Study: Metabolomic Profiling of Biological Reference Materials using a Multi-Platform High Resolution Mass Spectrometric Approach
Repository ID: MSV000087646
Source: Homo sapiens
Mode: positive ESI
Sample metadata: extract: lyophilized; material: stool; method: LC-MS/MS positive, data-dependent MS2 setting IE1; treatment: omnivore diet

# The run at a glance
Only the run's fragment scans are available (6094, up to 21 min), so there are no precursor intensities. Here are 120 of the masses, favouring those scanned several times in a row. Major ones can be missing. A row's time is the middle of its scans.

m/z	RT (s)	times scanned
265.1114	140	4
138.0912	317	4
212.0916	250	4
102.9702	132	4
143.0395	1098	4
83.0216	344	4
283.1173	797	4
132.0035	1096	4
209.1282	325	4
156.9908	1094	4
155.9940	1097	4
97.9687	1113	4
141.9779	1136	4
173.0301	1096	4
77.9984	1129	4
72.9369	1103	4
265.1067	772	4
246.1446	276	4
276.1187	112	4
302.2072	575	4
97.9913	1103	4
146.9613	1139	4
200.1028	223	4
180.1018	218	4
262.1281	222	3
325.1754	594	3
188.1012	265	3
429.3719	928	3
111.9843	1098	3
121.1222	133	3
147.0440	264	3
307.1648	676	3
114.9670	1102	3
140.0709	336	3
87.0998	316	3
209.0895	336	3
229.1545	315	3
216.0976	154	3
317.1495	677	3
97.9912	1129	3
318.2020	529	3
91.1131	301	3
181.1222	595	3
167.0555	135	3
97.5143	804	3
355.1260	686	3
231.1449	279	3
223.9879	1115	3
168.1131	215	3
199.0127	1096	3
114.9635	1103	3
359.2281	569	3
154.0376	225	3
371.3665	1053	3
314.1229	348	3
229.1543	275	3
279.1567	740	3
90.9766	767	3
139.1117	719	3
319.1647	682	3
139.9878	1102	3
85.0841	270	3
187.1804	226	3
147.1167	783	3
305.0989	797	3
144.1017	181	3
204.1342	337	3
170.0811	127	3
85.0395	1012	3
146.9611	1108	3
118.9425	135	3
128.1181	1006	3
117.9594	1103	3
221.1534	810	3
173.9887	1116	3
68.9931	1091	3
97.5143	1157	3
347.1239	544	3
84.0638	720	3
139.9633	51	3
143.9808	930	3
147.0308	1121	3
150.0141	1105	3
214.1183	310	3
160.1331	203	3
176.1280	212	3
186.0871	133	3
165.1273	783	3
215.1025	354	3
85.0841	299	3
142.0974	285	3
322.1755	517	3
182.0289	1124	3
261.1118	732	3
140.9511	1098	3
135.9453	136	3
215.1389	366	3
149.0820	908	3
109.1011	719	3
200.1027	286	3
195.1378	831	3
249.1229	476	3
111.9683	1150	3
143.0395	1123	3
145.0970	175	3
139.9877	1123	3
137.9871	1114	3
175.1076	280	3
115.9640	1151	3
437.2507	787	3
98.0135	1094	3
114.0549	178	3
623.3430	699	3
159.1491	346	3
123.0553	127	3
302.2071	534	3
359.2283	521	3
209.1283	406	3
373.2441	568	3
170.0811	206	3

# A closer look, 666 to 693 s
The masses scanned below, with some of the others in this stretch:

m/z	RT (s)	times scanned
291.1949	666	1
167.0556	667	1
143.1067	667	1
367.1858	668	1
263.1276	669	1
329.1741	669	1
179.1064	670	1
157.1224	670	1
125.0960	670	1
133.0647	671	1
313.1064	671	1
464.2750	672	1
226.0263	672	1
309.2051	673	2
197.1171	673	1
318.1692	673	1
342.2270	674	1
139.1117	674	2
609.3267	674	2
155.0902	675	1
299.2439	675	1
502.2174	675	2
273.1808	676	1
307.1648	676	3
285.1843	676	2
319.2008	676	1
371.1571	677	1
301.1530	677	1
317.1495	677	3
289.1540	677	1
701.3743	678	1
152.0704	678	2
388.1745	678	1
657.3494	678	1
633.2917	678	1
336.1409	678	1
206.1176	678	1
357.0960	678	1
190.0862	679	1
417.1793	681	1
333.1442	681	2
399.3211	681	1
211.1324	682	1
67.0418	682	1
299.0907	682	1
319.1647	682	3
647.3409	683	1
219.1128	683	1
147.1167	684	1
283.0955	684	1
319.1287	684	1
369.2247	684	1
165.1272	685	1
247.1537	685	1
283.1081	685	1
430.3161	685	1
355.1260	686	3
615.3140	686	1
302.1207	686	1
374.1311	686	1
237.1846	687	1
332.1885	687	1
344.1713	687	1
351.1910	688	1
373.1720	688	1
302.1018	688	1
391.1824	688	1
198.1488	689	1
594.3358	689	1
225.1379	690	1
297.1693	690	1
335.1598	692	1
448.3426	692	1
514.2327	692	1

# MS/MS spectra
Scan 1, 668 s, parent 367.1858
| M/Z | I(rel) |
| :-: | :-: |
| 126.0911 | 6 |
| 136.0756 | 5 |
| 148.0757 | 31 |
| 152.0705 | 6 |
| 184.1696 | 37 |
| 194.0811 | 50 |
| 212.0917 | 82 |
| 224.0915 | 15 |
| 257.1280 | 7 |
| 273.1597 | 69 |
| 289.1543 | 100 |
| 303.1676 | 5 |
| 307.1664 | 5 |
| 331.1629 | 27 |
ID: Tentative composition C18H27N2O6+.
Peaks:
- m/z 289.1543 C16H21N2O3+ (loss of C2H6O3)
- m/z 273.1597 C16H21N2O2+ (loss of C2H6O4)
- m/z 257.1280 C15H17N2O2+
- m/z 224.0915 C11H14NO4+
- m/z 212.0917 C10H14NO4+
- m/z 194.0811 C10H12NO3+
- m/z 184.1696 C11H22NO+
- m/z 152.0705 C8H10NO2+
- m/z 148.0757 C9H10NO+
- m/z 136.0756 C8H10NO+
- m/z 126.0911 C7H12NO+

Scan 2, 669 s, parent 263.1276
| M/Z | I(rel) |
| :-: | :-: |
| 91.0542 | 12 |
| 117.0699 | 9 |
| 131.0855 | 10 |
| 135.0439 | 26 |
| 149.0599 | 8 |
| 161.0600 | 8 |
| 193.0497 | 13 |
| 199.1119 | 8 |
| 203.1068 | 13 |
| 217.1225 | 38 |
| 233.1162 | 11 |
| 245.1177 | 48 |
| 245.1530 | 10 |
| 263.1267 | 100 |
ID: Ion formula C15H19O4+; adduct and structure open.
Peaks:
- m/z 263.1267 precursor
- m/z 245.1177 C15H17O3+ (loss of H2O)
- m/z 233.1162 C14H17O3+ (loss of CH2O)
- m/z 217.1225 C14H17O2+ (loss of CH2O2)
- m/z 203.1068 C13H15O2+ (loss of C2H4O2)
- m/z 199.1119 C14H15O+ (loss of CH2O2 + H2O)
- m/z 193.0497 C10H9O4+ (loss of C5H10)
- m/z 161.0600 C10H9O2+
- m/z 149.0599 C9H9O2+
- m/z 135.0439 C8H7O2+
- m/z 131.0855 C10H11+
- m/z 117.0699 C9H9+
- m/z 91.0542 C7H7+

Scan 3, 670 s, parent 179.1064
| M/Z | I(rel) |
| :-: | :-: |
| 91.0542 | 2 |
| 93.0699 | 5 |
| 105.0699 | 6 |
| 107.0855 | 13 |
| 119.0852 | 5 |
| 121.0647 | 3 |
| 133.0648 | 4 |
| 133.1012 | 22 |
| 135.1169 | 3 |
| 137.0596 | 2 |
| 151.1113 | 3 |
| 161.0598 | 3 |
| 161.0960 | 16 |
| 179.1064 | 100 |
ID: Ion formula C11H15O2+; adduct and structure open.
Peaks:
- m/z 179.1064 precursor
- m/z 161.0960 C11H13O+ (loss of H2O)
- m/z 151.1113 C10H15O+ (loss of CO)
- m/z 137.0596 C8H9O2+ (loss of C3H6)
- m/z 135.1169 C10H15+ (loss of CO2)
- m/z 133.1012 C10H13+ (loss of CH2O2)
- m/z 133.0648 C9H9O+ (loss of C2H6O)
- m/z 121.0647 C8H9O+ (loss of C3H6O)
- m/z 119.0852 C9H11+ (loss of C2H4O2)
- m/z 107.0855 C8H11+ (loss of C3H4O2)
- m/z 105.0699 C8H9+ (loss of C3H6O2)
- m/z 93.0699 C7H9+ (loss of C4H6O2)
- m/z 91.0542 C7H7+ (loss of C4H8O2)

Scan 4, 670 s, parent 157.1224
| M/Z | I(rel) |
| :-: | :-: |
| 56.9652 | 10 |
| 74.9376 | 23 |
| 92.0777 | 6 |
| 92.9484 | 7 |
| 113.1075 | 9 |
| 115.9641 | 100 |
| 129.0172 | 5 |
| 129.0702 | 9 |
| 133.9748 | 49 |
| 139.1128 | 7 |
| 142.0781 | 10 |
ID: Tentative composition C9H17O2+. Another ion of the same compound would help confirm this. Some main peaks are unassigned, so the spectrum may be mixed.

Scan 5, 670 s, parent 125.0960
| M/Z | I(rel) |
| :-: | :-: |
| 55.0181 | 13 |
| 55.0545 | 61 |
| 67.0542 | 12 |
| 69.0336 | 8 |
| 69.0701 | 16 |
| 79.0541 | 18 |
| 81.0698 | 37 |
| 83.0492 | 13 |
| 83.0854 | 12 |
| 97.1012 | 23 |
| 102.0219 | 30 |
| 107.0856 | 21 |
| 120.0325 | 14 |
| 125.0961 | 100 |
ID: Ion formula C8H13O+; adduct and structure open.
Peaks:
- m/z 125.0961 precursor
- m/z 107.0856 C8H11+ (loss of H2O)
- m/z 97.1012 C7H13+ (loss of CO)
- m/z 83.0854 C6H11+ (loss of C2H2O)
- m/z 83.0492 C5H7O+ (loss of C3H6)
- m/z 81.0698 C6H9+ (loss of C2H4O)
- m/z 79.0541 C6H7+ (loss of C2H6O)
- m/z 69.0701 C5H9+ (loss of C3H4O)
- m/z 69.0336 C4H5O+ (loss of C4H8)
- m/z 67.0542 C5H7+ (loss of C3H6O)
- m/z 55.0545 C4H7+ (loss of C4H6O)
- m/z 55.0181 C3H3O+ (loss of C5H10)

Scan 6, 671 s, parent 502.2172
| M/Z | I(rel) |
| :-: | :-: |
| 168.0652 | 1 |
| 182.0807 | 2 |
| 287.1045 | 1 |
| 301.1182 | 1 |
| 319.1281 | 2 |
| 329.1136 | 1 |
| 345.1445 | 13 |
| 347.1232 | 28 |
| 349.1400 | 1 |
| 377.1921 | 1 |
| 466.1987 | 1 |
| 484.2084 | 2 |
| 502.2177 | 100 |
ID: Formula candidates: C25H32N3O8+ 0.39.

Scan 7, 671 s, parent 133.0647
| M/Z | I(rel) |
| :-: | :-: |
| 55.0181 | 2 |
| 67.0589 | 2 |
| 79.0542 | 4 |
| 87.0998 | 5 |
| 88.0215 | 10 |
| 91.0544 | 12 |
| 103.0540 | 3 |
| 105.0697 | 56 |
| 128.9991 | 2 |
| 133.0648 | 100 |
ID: Ion formula C9H9O+; adduct and structure open.
Peaks:
- m/z 133.0648 precursor
- m/z 105.0697 C8H9+ (loss of CO)
- m/z 103.0540 C8H7+ (loss of CH2O)
- m/z 91.0544 C7H7+ (loss of C2H2O)
- m/z 79.0542 C6H7+ (loss of C3H2O)

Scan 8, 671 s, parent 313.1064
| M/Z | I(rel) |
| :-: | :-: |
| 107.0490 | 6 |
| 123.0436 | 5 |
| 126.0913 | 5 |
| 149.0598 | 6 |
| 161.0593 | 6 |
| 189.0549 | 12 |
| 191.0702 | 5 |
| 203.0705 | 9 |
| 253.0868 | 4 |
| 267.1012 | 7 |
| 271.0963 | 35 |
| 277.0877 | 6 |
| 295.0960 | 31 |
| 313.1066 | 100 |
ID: Ion formula C18H17O5+; adduct and structure open.
Peaks:
- m/z 313.1066 precursor
- m/z 295.0960 C18H15O4+ (loss of H2O)
- m/z 271.0963 C16H15O4+ (loss of C2H2O)
- m/z 267.1012 C17H15O3+ (loss of CH2O2)
- m/z 253.0868 C16H13O3+ (loss of C2H4O2)
- m/z 203.0705 C12H11O3+
- m/z 191.0702 C11H11O3+
- m/z 189.0549 C11H9O3+
- m/z 161.0593 C10H9O2+
- m/z 149.0598 C9H9O2+
- m/z 123.0436 C7H7O2+
- m/z 107.0490 C7H7O+

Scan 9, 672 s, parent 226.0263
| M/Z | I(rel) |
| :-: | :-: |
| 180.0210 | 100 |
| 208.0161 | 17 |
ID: Ion C10H9ClNO3+, likely [M+H]+ of C10H8ClNO3; structure open.
Peaks:
- m/z 208.0161 C10H7ClNO2+ (loss of H2O)
- m/z 180.0210 C9H7ClNO+ (loss of CH2O2)

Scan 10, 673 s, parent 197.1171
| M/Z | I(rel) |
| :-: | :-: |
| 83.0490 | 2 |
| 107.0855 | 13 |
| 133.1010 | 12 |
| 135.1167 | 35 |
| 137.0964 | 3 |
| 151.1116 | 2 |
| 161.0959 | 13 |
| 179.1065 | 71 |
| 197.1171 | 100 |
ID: [M+H]+ of Loliolide (C11H16O3); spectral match. CC1(C)CC(O)CC2(C)OC(=O)C=C12.
Peaks:
- m/z 197.1171 precursor
- m/z 179.1065 C11H15O2+ (loss of H2O)
- m/z 161.0959 C11H13O+ (loss of 2 H2O)
- m/z 151.1116 C10H15O+ (loss of CH2O2)
- m/z 137.0964 C9H13O+ (loss of C2H4O2)
- m/z 135.1167 C10H15+ (loss of CH2O3)
- m/z 133.1010 C10H13+ (loss of CH2O2 + H2O)
- m/z 107.0855 C8H11+ (loss of C3H6O3)
- m/z 83.0490 C5H7O+

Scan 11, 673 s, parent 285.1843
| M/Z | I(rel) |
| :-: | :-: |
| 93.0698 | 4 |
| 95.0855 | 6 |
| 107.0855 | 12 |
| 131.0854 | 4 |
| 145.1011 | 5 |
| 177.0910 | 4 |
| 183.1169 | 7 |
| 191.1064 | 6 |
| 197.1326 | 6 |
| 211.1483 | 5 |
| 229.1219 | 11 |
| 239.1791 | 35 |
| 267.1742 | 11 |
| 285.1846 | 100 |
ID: Ion formula C19H25O2+; adduct and structure open.
Peaks:
- m/z 285.1846 precursor
- m/z 267.1742 C19H23O+ (loss of H2O)
- m/z 239.1791 C18H23+ (loss of CH2O2)
- m/z 229.1219 C15H17O2+ (loss of C4H8)
- m/z 211.1483 C16H19+ (loss of C3H6O2)
- m/z 197.1326 C15H17+ (loss of C4H8O2)
- m/z 191.1064 C12H15O2+ (loss of C7H10)
- m/z 183.1169 C14H15+
- m/z 177.0910 C11H13O2+
- m/z 145.1011 C11H13+
- m/z 131.0854 C10H11+
- m/z 107.0855 C8H11+
- m/z 95.0855 C7H11+
- m/z 93.0698 C7H9+

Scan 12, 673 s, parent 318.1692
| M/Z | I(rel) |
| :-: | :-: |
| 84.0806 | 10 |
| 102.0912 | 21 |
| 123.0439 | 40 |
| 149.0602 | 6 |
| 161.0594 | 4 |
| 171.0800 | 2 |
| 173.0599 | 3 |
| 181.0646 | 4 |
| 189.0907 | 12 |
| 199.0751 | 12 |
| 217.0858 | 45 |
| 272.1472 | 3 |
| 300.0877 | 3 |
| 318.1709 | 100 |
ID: Tentative composition C18H24NO4+.
Peaks:
- m/z 318.1709 precursor
- m/z 217.0858 C13H13O3+
- m/z 199.0751 C13H11O2+
- m/z 189.0907 C12H13O2+
- m/z 173.0599 C11H9O2+
- m/z 171.0800 C12H11O+
- m/z 161.0594 C10H9O2+
- m/z 149.0602 C9H9O2+
- m/z 123.0439 C7H7O2+
- m/z 102.0912 C5H12NO+
- m/z 84.0806 C5H10N+

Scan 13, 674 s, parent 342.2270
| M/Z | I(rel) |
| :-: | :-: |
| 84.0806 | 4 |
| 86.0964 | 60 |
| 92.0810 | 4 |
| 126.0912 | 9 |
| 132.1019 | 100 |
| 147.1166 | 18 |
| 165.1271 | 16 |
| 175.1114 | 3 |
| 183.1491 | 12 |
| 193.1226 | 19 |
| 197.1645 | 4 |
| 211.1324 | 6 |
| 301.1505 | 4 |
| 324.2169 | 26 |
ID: Ion C18H32NO5+, likely [M+H]+ of C18H31NO5; structure open. Class: Carboxylic acids and derivatives.
Peaks:
- m/z 324.2169 C18H30NO4+ (loss of H2O)
- m/z 211.1324 C12H19O3+
- m/z 193.1226 C12H17O2+
- m/z 165.1271 C11H17O+
- m/z 147.1166 C11H15+
- m/z 132.1019 C6H14NO2+
- m/z 126.0912 C7H12NO+
- m/z 86.0964 C5H12N+
- m/z 84.0806 C5H10N+

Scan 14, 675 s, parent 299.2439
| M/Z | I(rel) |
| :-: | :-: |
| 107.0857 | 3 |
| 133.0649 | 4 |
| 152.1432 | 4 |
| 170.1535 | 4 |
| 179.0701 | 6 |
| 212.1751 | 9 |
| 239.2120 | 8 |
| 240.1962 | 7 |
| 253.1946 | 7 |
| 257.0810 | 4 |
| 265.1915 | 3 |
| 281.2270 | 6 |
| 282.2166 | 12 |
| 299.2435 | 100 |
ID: C15H31N4O2+ fits the precursor's mass; [M+H]+ of C15H30N4O2. Structure not assigned.
Peaks:
- m/z 299.2435 precursor
- m/z 282.2166 C15H28N3O2+ (loss of NH3)
- m/z 240.1962 C14H26NO2+ (loss of CH5N3)
- m/z 239.2120 C14H27N2O+ (loss of CH4N2O)
- m/z 212.1751 C11H22N3O+ (loss of C4H9NO)
- m/z 170.1535 C10H20NO+
- m/z 152.1432 C10H18N+
- m/z 133.0649 C9H9O+
- m/z 107.0857 C8H11+

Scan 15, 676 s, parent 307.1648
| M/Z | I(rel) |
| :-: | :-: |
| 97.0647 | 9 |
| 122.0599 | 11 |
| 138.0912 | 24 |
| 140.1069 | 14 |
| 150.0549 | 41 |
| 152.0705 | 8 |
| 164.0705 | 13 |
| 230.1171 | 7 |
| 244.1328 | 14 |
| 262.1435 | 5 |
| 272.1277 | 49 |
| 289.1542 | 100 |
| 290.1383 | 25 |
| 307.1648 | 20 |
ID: Ion formula C16H23N2O4+; adduct and structure open.
Peaks:
- m/z 307.1648 precursor
- m/z 290.1383 C16H20NO4+ (loss of NH3)
- m/z 289.1542 C16H21N2O3+ (loss of H2O)
- m/z 272.1277 C16H18NO3+ (loss of H2O + NH3)
- m/z 262.1435 C15H20NO3+ (loss of CH3NO)
- m/z 244.1328 C15H18NO2+ (loss of CH5NO2)
- m/z 230.1171 C14H16NO2+ (loss of C2H7NO2)
- m/z 164.0705 C9H10NO2+
- m/z 152.0705 C8H10NO2+
- m/z 150.0549 C8H8NO2+
- m/z 140.1069 C8H14NO+
- m/z 138.0912 C8H12NO+
- m/z 122.0599 C7H8NO+
- m/z 97.0647 C6H9O+

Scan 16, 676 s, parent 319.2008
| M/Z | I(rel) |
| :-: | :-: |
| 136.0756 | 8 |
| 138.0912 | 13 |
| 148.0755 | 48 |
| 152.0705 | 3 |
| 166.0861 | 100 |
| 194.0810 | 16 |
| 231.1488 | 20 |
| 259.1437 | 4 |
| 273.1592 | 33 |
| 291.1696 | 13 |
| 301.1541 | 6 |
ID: Ion C18H27N2O3+, likely [M+H]+ of C18H26N2O3; structure open. This scan alone may not settle the call.
Peaks:
- m/z 291.1696 C16H23N2O3+ (loss of C2H4)
- m/z 273.1592 C16H21N2O2+ (loss of C2H6O)
- m/z 259.1437 C15H19N2O2+ (loss of C3H8O)
- m/z 231.1488 C14H19N2O+ (loss of C4H8O2)
- m/z 194.0810 C10H12NO3+
- m/z 166.0861 C9H12NO2+
- m/z 148.0755 C9H10NO+
- m/z 138.0912 C8H12NO+
- m/z 136.0756 C8H10NO+

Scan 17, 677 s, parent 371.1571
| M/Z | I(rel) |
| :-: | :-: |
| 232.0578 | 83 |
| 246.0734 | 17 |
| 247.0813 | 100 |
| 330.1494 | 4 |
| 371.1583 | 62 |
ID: Tentative composition C18H24N2NaO5+. Another ion of the same compound would help confirm this.
Peaks:
- m/z 371.1583 precursor
- m/z 247.0813 C11H14NNaO4+•
- m/z 246.0734 C11H13NNaO4+
- m/z 232.0578 C10H11NNaO4+

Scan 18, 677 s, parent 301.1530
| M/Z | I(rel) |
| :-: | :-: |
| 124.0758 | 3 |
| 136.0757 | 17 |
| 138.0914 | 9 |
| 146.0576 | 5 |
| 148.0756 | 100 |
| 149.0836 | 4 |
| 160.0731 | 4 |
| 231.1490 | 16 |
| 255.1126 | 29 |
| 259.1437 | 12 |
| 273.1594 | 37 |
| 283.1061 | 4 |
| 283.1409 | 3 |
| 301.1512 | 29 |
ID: Ion formula C17H21N2O3+; adduct and structure open.
Peaks:
- m/z 301.1512 precursor
- m/z 273.1594 C16H21N2O2+ (loss of CO)
- m/z 259.1437 C15H19N2O2+ (loss of C2H2O)
- m/z 255.1126 C15H15N2O2+ (loss of C2H6O)
- m/z 231.1490 C14H19N2O+ (loss of C3H2O2)
- m/z 148.0756 C9H10NO+
- m/z 138.0914 C8H12NO+
- m/z 136.0757 C8H10NO+

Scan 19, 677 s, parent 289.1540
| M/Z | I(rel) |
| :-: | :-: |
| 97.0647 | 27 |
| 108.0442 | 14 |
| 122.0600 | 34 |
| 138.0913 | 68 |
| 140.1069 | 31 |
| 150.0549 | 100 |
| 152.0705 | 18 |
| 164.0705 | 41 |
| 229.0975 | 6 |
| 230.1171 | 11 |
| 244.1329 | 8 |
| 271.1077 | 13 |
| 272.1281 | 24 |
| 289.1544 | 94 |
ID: Ion formula C16H21N2O3+; adduct and structure open.
Peaks:
- m/z 289.1544 precursor
- m/z 272.1281 C16H18NO3+ (loss of NH3)
- m/z 244.1329 C15H18NO2+ (loss of CH3NO)
- m/z 230.1171 C14H16NO2+ (loss of C2H5NO)
- m/z 229.0975 C13H13N2O2+ (loss of C3H8O)
- m/z 164.0705 C9H10NO2+
- m/z 152.0705 C8H10NO2+
- m/z 150.0549 C8H8NO2+
- m/z 140.1069 C8H14NO+
- m/z 138.0913 C8H12NO+
- m/z 122.0600 C7H8NO+
- m/z 108.0442 C6H6NO+
- m/z 97.0647 C6H9O+

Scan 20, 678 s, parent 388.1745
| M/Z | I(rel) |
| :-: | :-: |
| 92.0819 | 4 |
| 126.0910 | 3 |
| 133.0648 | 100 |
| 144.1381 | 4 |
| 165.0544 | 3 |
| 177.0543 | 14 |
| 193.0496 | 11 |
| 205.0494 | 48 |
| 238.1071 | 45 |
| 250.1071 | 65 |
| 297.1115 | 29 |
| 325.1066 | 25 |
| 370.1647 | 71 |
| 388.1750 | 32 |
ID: Tentative composition C21H26NO6+.
Peaks:
- m/z 388.1750 precursor
- m/z 370.1647 C21H24NO5+ (loss of H2O)
- m/z 325.1066 C19H17O5+
- m/z 297.1115 C18H17O4+ (loss of C3H9NO2)
- m/z 250.1071 C13H16NO4+
- m/z 238.1071 C12H16NO4+
- m/z 205.0494 C11H9O4+
- m/z 193.0496 C10H9O4+
- m/z 177.0543 C10H9O3+
- m/z 133.0648 C9H9O+

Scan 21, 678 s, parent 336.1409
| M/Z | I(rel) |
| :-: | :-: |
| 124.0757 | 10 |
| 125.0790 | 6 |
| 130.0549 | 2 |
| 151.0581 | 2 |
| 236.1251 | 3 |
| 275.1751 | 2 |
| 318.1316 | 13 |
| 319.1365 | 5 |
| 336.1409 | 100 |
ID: Tentative composition C15H23NNaO6+. Another ion of the same compound would help confirm this.
Peaks:
- m/z 336.1409 precursor
- m/z 318.1316 C15H21NNaO5+ (loss of H2O)
- m/z 236.1251 C11H19NNaO3+
- m/z 124.0757 C7H10NO+

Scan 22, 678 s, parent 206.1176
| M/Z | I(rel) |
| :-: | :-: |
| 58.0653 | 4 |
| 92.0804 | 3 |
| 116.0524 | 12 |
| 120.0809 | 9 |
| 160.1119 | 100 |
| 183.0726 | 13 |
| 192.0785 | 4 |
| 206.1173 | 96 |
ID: Ion C12H16NO2+, likely [M+H]+ of C12H15NO2; structure open.
Candidates, with the chance of each:
- 3-phenyl-2-(prop-1-en-2-ylamino)propanoic acid, C=C(C)NC(Cc1ccccc1)C(=O)O as [M+H]+ 7%
- 3-phenyl-2-(prop-2-enylamino)propanoic acid, C=CCNC(Cc1ccccc1)C(=O)O as [M+H]+ 6%
- 2-(2-hydroxypropylamino)-3-phenylpropanoic acid, CC(O)CNC(Cc1ccccc1)C(=O)O as [M+H-H2O]+ 6%
- 2-(cyclopropylamino)-3-phenylpropanoic acid, O=C(O)C(Cc1ccccc1)NC1CC1 as [M+H]+ 4%
- not listed 77%
Peaks:
- m/z 206.1173 precursor
- m/z 160.1119 C11H14N+ (loss of CH2O2)
- m/z 120.0809 C8H10N+ (loss of C4H6O2)

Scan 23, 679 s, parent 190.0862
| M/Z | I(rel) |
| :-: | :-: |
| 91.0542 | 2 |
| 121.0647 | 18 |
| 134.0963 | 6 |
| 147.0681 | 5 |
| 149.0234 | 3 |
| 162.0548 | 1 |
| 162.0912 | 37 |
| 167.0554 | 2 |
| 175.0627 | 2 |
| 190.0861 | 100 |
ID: Ion formula C11H12NO2+; adduct and structure open.
Peaks:
- m/z 190.0861 precursor
- m/z 162.0912 C10H12NO+ (loss of CO)
- m/z 147.0681 C9H9NO+•
- m/z 134.0963 C9H12N+ (loss of C2O2)
- m/z 121.0647 C8H9O+ (loss of C3H3NO)
- m/z 91.0542 C7H7+ (loss of C4H5NO2)

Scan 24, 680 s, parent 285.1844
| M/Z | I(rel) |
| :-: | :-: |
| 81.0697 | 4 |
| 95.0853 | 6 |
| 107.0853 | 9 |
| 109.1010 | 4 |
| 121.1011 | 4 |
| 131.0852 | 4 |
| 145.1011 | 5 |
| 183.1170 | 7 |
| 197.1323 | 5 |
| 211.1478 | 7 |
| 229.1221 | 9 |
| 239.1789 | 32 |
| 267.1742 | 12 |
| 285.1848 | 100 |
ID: Ion formula C19H25O2+; adduct and structure open.
Peaks:
- m/z 285.1848 precursor
- m/z 267.1742 C19H23O+ (loss of H2O)
- m/z 239.1789 C18H23+ (loss of CH2O2)
- m/z 229.1221 C15H17O2+ (loss of C4H8)
- m/z 211.1478 C16H19+ (loss of C3H6O2)
- m/z 197.1323 C15H17+ (loss of C4H8O2)
- m/z 183.1170 C14H15+
- m/z 145.1011 C11H13+
- m/z 131.0852 C10H11+
- m/z 121.1011 C9H13+
- m/z 109.1010 C8H13+
- m/z 107.0853 C8H11+
- m/z 95.0853 C7H11+
- m/z 81.0697 C6H9+

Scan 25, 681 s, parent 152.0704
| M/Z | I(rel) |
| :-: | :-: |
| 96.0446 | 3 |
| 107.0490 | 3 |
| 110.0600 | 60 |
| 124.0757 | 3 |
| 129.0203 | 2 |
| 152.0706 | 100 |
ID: Ion C8H10NO2+, likely [M+H]+ of C8H9NO2; structure open.
Candidates for C8H9NO2 [M+H]+, with the chance of each:
- 3-Acetamidophenol, CC(=O)Nc1cccc(O)c1 30%
- Acetaminophen, CC(=O)Nc1ccc(O)cc1 4%
- not listed 66%
Peaks:
- m/z 152.0706 precursor
- m/z 124.0757 C7H10NO+ (loss of CO)
- m/z 110.0600 C6H8NO+ (loss of C2H2O)
- m/z 107.0490 C7H7O+ (loss of CH3NO)
- m/z 96.0446 C5H6NO+ (loss of C3H4O)

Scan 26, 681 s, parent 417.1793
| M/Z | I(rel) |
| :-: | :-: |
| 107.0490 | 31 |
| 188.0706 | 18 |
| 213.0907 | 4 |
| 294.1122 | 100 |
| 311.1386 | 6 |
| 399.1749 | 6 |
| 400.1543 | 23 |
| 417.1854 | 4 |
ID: Ion C25H25N2O4+, likely [M+H]+ of C25H24N2O4; structure open.
Peaks:
- m/z 417.1854 precursor
- m/z 400.1543 C25H22NO4+ (loss of NH3)
- m/z 311.1386 C18H19N2O3+
- m/z 294.1122 C18H16NO3+
- m/z 188.0706 C11H10NO2+
- m/z 107.0490 C7H7O+

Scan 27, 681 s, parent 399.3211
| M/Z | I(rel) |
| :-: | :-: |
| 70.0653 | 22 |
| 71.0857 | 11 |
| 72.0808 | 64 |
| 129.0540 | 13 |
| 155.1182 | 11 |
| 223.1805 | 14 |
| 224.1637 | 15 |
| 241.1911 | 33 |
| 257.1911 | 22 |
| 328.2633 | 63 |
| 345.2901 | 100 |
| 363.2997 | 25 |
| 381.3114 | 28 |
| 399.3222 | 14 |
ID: Ion C22H43N2O4+, likely [M+H]+ of C22H42N2O4; structure open.
Peaks:
- m/z 399.3222 precursor
- m/z 381.3114 C22H41N2O3+ (loss of H2O)
- m/z 363.2997 C22H39N2O2+ (loss of 2 H2O)
- m/z 345.2901 C22H37N2O+ (loss of 3 H2O)
- m/z 328.2633 C22H34NO+
- m/z 241.1911 C13H25N2O2+
- m/z 224.1637 C13H22NO2+
- m/z 223.1805 C13H23N2O+
- m/z 155.1182 C8H15N2O+
- m/z 129.0540 C6H9O3+
- m/z 72.0808 C4H10N+
- m/z 71.0857 C5H11+
- m/z 70.0653 C4H8N+

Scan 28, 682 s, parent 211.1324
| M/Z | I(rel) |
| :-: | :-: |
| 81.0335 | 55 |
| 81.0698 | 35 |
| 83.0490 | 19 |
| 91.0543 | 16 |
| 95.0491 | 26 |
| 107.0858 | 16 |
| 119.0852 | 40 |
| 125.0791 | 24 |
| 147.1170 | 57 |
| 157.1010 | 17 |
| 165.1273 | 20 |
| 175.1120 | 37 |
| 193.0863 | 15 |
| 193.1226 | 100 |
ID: Ion C12H19O3+, likely [M+H]+ of C12H18O3; structure open.
Candidates for C12H18O3 [M+H]+, with the chance of each:
- 2-furan-octanoic acid, O=C(O)CCCCCCCc1ccco1 41%
- not listed 59%
Peaks:
- m/z 193.1226 C12H17O2+ (loss of H2O)
- m/z 175.1120 C12H15O+ (loss of 2 H2O)
- m/z 165.1273 C11H17O+ (loss of CH2O2)
- m/z 157.1010 C12H13+ (loss of 3 H2O)
- m/z 147.1170 C11H15+ (loss of CH2O2 + H2O)
- m/z 119.0852 C9H11+ (loss of C3H8O3)
- m/z 107.0858 C8H11+
- m/z 95.0491 C6H7O+
- m/z 91.0543 C7H7+
- m/z 83.0490 C5H7O+
- m/z 81.0698 C6H9+
- m/z 81.0335 C5H5O+

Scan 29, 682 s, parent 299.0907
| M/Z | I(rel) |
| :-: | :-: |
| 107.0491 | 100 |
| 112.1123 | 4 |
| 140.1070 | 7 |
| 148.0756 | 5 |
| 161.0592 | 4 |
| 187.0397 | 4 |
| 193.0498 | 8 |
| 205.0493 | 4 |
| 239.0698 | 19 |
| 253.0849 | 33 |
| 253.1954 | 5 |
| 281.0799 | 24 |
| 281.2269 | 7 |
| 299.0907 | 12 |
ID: Ion formula C17H15O5+; adduct and structure open.
Peaks:
- m/z 299.0907 precursor
- m/z 281.0799 C17H13O4+ (loss of H2O)
- m/z 253.0849 C16H13O3+ (loss of CH2O2)
- m/z 239.0698 C15H11O3+ (loss of C2H4O2)
- m/z 193.0498 C10H9O4+
- m/z 187.0397 C11H7O3+
- m/z 107.0491 C7H7O+

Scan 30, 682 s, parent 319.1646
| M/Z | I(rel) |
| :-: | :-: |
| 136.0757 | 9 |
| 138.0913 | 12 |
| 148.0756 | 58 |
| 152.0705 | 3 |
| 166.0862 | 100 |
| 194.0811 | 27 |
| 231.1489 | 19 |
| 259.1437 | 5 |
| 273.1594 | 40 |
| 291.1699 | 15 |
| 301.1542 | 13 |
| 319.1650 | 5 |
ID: Ion C17H23N2O4+, likely [M+H]+ of C17H22N2O4; structure open.
Peaks:
- m/z 319.1650 precursor
- m/z 301.1542 C17H21N2O3+ (loss of H2O)
- m/z 291.1699 C16H23N2O3+ (loss of CO)
- m/z 273.1594 C16H21N2O2+ (loss of CH2O2)
- m/z 259.1437 C15H19N2O2+ (loss of C2H4O2)
- m/z 231.1489 C14H19N2O+ (loss of C3H4O3)
- m/z 194.0811 C10H12NO3+
- m/z 166.0862 C9H12NO2+
- m/z 148.0756 C9H10NO+
- m/z 138.0913 C8H12NO+
- m/z 136.0757 C8H10NO+

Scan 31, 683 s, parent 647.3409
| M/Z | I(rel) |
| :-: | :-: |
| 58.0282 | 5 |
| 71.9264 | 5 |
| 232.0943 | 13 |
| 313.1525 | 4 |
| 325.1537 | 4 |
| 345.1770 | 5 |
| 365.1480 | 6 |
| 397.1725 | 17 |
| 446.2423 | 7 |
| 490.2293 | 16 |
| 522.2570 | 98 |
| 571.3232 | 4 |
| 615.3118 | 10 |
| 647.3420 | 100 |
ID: Ion C34H48N4NaO7+, likely [M+Na]+ of C34H48N4O7; structure open. Another ion of the same compound would help confirm this.
Peaks:
- m/z 647.3420 precursor
- m/z 522.2570 C27H37N3NaO6+
- m/z 490.2293 C26H33N3NaO5+
- m/z 365.1480 C19H22N2NaO4+
- m/z 345.1770 C14H25N4O6+
- m/z 325.1537 C19H21N2O3+
- m/z 313.1525 C16H22N2NaO3+
- m/z 232.0943 C11H15NNaO3+
- m/z 58.0282 C2H4NO+

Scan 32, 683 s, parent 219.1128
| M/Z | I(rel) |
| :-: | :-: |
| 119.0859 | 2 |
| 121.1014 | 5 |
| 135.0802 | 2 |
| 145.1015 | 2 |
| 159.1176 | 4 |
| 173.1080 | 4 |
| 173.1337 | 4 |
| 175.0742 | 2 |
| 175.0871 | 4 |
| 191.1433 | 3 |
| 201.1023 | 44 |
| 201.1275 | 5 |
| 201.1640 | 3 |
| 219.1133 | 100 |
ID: Ion formula C12H15N2O2+; adduct and structure open.
Peaks:
- m/z 219.1133 precursor
- m/z 201.1023 C12H13N2O+ (loss of H2O)
- m/z 175.0871 C10H11N2O+ (loss of C2H4O)
- m/z 173.1080 C11H13N2+ (loss of CH2O2)
- m/z 121.1014 C9H13+ (loss of C3H2N2O2)
- m/z 119.0859 C9H11+

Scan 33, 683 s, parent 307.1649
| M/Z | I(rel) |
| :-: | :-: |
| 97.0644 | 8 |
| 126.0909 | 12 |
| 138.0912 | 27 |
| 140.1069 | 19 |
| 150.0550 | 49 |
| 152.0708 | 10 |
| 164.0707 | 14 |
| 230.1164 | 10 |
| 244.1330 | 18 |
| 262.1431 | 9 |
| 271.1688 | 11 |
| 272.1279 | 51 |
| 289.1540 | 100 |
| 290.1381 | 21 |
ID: Ion formula C16H23N2O4+; adduct and structure open.
Peaks:
- m/z 290.1381 C16H20NO4+ (loss of NH3)
- m/z 289.1540 C16H21N2O3+ (loss of H2O)
- m/z 272.1279 C16H18NO3+ (loss of H2O + NH3)
- m/z 262.1431 C15H20NO3+ (loss of CH3NO)
- m/z 244.1330 C15H18NO2+ (loss of CH5NO2)
- m/z 164.0707 C9H10NO2+
- m/z 152.0708 C8H10NO2+
- m/z 150.0550 C8H8NO2+
- m/z 140.1069 C8H14NO+
- m/z 138.0912 C8H12NO+
- m/z 126.0909 C7H12NO+
- m/z 97.0644 C6H9O+

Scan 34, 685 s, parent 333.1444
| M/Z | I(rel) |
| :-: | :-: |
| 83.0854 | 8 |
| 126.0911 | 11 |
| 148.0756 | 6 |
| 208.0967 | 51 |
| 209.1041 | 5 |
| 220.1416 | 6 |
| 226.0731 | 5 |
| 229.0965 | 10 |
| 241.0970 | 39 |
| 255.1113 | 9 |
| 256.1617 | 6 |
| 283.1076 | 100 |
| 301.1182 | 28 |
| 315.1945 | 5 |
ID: Tentative composition C17H21N2O5+.
Candidates for C17H20N2O5 [M+H]+, with the chance of each:
- COc1cc(N=Cc2c(CO)cnc(C)c2O)cc(OC)c1OC 10%
- not listed 90%
Peaks:
- m/z 301.1182 C16H17N2O4+ (loss of CH4O)
- m/z 283.1076 C16H15N2O3+
- m/z 241.0970 C14H13N2O2+ (loss of C3H8O3)
- m/z 229.0965 C13H13N2O2+
- m/z 208.0967 C11H14NO3+
- m/z 148.0756 C9H10NO+
- m/z 126.0911 C7H12NO+
- m/z 83.0854 C6H11+

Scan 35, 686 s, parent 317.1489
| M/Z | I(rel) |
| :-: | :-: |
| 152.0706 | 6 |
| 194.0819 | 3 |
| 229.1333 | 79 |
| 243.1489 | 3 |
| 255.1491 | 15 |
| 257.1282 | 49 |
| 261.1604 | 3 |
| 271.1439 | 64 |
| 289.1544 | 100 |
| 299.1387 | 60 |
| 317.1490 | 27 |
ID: Ion C17H21N2O4+, likely [M+H]+ of C17H20N2O4; structure open.
Candidates for C17H20N2O4 [M+H]+, with the chance of each:
- CCC1=C(C)C(=O)NC1=Cc1[nH]c(C=O)c(CCC(=O)O)c1C (in silico) 11%
- CCC1=C(C)C(=Cc2[nH]c(C=O)c(CCC(=O)O)c2C)NC1=O (in silico) 5%
- not listed 84%
Peaks:
- m/z 317.1490 precursor
- m/z 299.1387 C17H19N2O3+ (loss of H2O)
- m/z 289.1544 C16H21N2O3+ (loss of CO)
- m/z 271.1439 C16H19N2O2+ (loss of CH2O2)
- m/z 257.1282 C15H17N2O2+ (loss of C2H4O2)
- m/z 255.1491 C16H19N2O+ (loss of CH2O3)
- m/z 229.1333 C14H17N2O+ (loss of C3H4O3)
- m/z 152.0706 C8H10NO2+

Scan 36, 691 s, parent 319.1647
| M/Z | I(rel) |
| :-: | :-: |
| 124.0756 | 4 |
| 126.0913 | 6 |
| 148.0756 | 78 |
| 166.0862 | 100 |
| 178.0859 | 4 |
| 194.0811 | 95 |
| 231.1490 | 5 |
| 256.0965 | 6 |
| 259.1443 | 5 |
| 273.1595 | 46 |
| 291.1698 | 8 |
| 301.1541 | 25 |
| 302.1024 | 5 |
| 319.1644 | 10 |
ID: Ion C17H23N2O4+, likely [M+H]+ of C17H22N2O4; structure open.
Peaks:
- m/z 319.1644 precursor
- m/z 301.1541 C17H21N2O3+ (loss of H2O)
- m/z 291.1698 C16H23N2O3+ (loss of CO)
- m/z 273.1595 C16H21N2O2+ (loss of CH2O2)
- m/z 259.1443 C15H19N2O2+ (loss of C2H4O2)
- m/z 256.0965 C15H14NO3+
- m/z 231.1490 C14H19N2O+ (loss of C3H4O3)
- m/z 194.0811 C10H12NO3+
- m/z 178.0859 C10H12NO2+
- m/z 166.0862 C9H12NO2+
- m/z 148.0756 C9H10NO+
- m/z 126.0913 C7H12NO+
- m/z 124.0756 C7H10NO+

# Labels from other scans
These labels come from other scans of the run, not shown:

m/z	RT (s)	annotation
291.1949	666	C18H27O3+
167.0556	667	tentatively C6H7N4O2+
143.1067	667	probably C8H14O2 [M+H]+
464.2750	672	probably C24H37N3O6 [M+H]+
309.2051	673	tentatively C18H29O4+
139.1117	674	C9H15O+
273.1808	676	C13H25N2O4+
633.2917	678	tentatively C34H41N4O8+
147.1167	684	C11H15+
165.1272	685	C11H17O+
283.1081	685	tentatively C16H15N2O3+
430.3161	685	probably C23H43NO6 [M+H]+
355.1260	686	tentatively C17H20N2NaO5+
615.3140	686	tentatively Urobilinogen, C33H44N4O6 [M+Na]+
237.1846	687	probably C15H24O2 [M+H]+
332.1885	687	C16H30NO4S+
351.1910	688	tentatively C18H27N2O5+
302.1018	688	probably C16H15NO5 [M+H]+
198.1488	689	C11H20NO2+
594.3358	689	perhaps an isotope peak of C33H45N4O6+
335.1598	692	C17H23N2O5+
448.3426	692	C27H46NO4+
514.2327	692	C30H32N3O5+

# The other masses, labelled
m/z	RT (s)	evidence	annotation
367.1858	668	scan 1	tentatively C18H27N2O6+
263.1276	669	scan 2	C15H19O4+
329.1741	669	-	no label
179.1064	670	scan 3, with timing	probably [M+H-H2O]+ of the molecule that gives 197.1171 (putatively Loliolide)
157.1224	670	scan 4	tentatively C9H17O2+ (the spectrum may be mixed)
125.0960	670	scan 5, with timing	probably [M+H-H2O]+ of the molecule that gives 143.1067 (C8H14O2)
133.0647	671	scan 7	C9H9O+
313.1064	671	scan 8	C18H17O5+
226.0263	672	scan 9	probably C10H8ClNO3 [M+H]+
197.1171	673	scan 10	putatively Loliolide, C11H16O3 [M+H]+
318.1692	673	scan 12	tentatively C18H24NO4+
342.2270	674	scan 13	probably C18H31NO5 [M+H]+
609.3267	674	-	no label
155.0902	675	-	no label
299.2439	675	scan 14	probably C15H30N4O2 [M+H]+
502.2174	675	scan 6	no label
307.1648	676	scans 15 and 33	C16H23N2O4+
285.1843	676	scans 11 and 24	C19H25O2+
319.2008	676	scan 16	probably C18H26N2O3 [M+H]+
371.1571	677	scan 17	tentatively C18H24N2NaO5+
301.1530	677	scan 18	C17H21N2O3+
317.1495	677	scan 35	probably C17H20N2O4 [M+H]+
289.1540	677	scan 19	C16H21N2O3+
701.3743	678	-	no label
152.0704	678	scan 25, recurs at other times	probably C8H9NO2 [M+H]+ (perhaps background, or a peak's tail)
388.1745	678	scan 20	tentatively C21H26NO6+
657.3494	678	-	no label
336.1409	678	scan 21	tentatively C15H23NNaO6+
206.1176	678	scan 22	probably C12H15NO2 [M+H]+
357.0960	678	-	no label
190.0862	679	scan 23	C11H12NO2+
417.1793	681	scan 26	probably C25H24N2O4 [M+H]+
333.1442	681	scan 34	tentatively C17H21N2O5+
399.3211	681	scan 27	probably C22H42N2O4 [M+H]+
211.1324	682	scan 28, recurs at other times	probably C12H18O3 [M+H]+ (perhaps background, or a peak's tail)
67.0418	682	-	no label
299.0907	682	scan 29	C17H15O5+
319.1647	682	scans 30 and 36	probably C17H22N2O4 [M+H]+
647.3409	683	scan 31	probably C34H48N4O7 [M+Na]+
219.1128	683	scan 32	C12H15N2O2+
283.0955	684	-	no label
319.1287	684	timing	probably [M+NH4]+ of the molecule that gives 302.1018 (C16H15NO5)
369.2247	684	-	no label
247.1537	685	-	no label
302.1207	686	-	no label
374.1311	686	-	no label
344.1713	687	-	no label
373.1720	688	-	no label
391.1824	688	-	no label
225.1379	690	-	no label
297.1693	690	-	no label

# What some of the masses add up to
- At 667 s, 2 masses probably come from one molecule, C8H14O2: 143.1067 [M+H]+ and 125.0960 [M+H-H2O]+.
- At 673 s, 2 masses probably come from one molecule, putatively Loliolide (C11H16O3): 197.1171 [M+H]+ and 179.1064 [M+H-H2O]+.
- At 688 s, 2 masses probably come from one molecule, C16H15NO5: 302.1018 [M+H]+ and 319.1287 [M+NH4]+.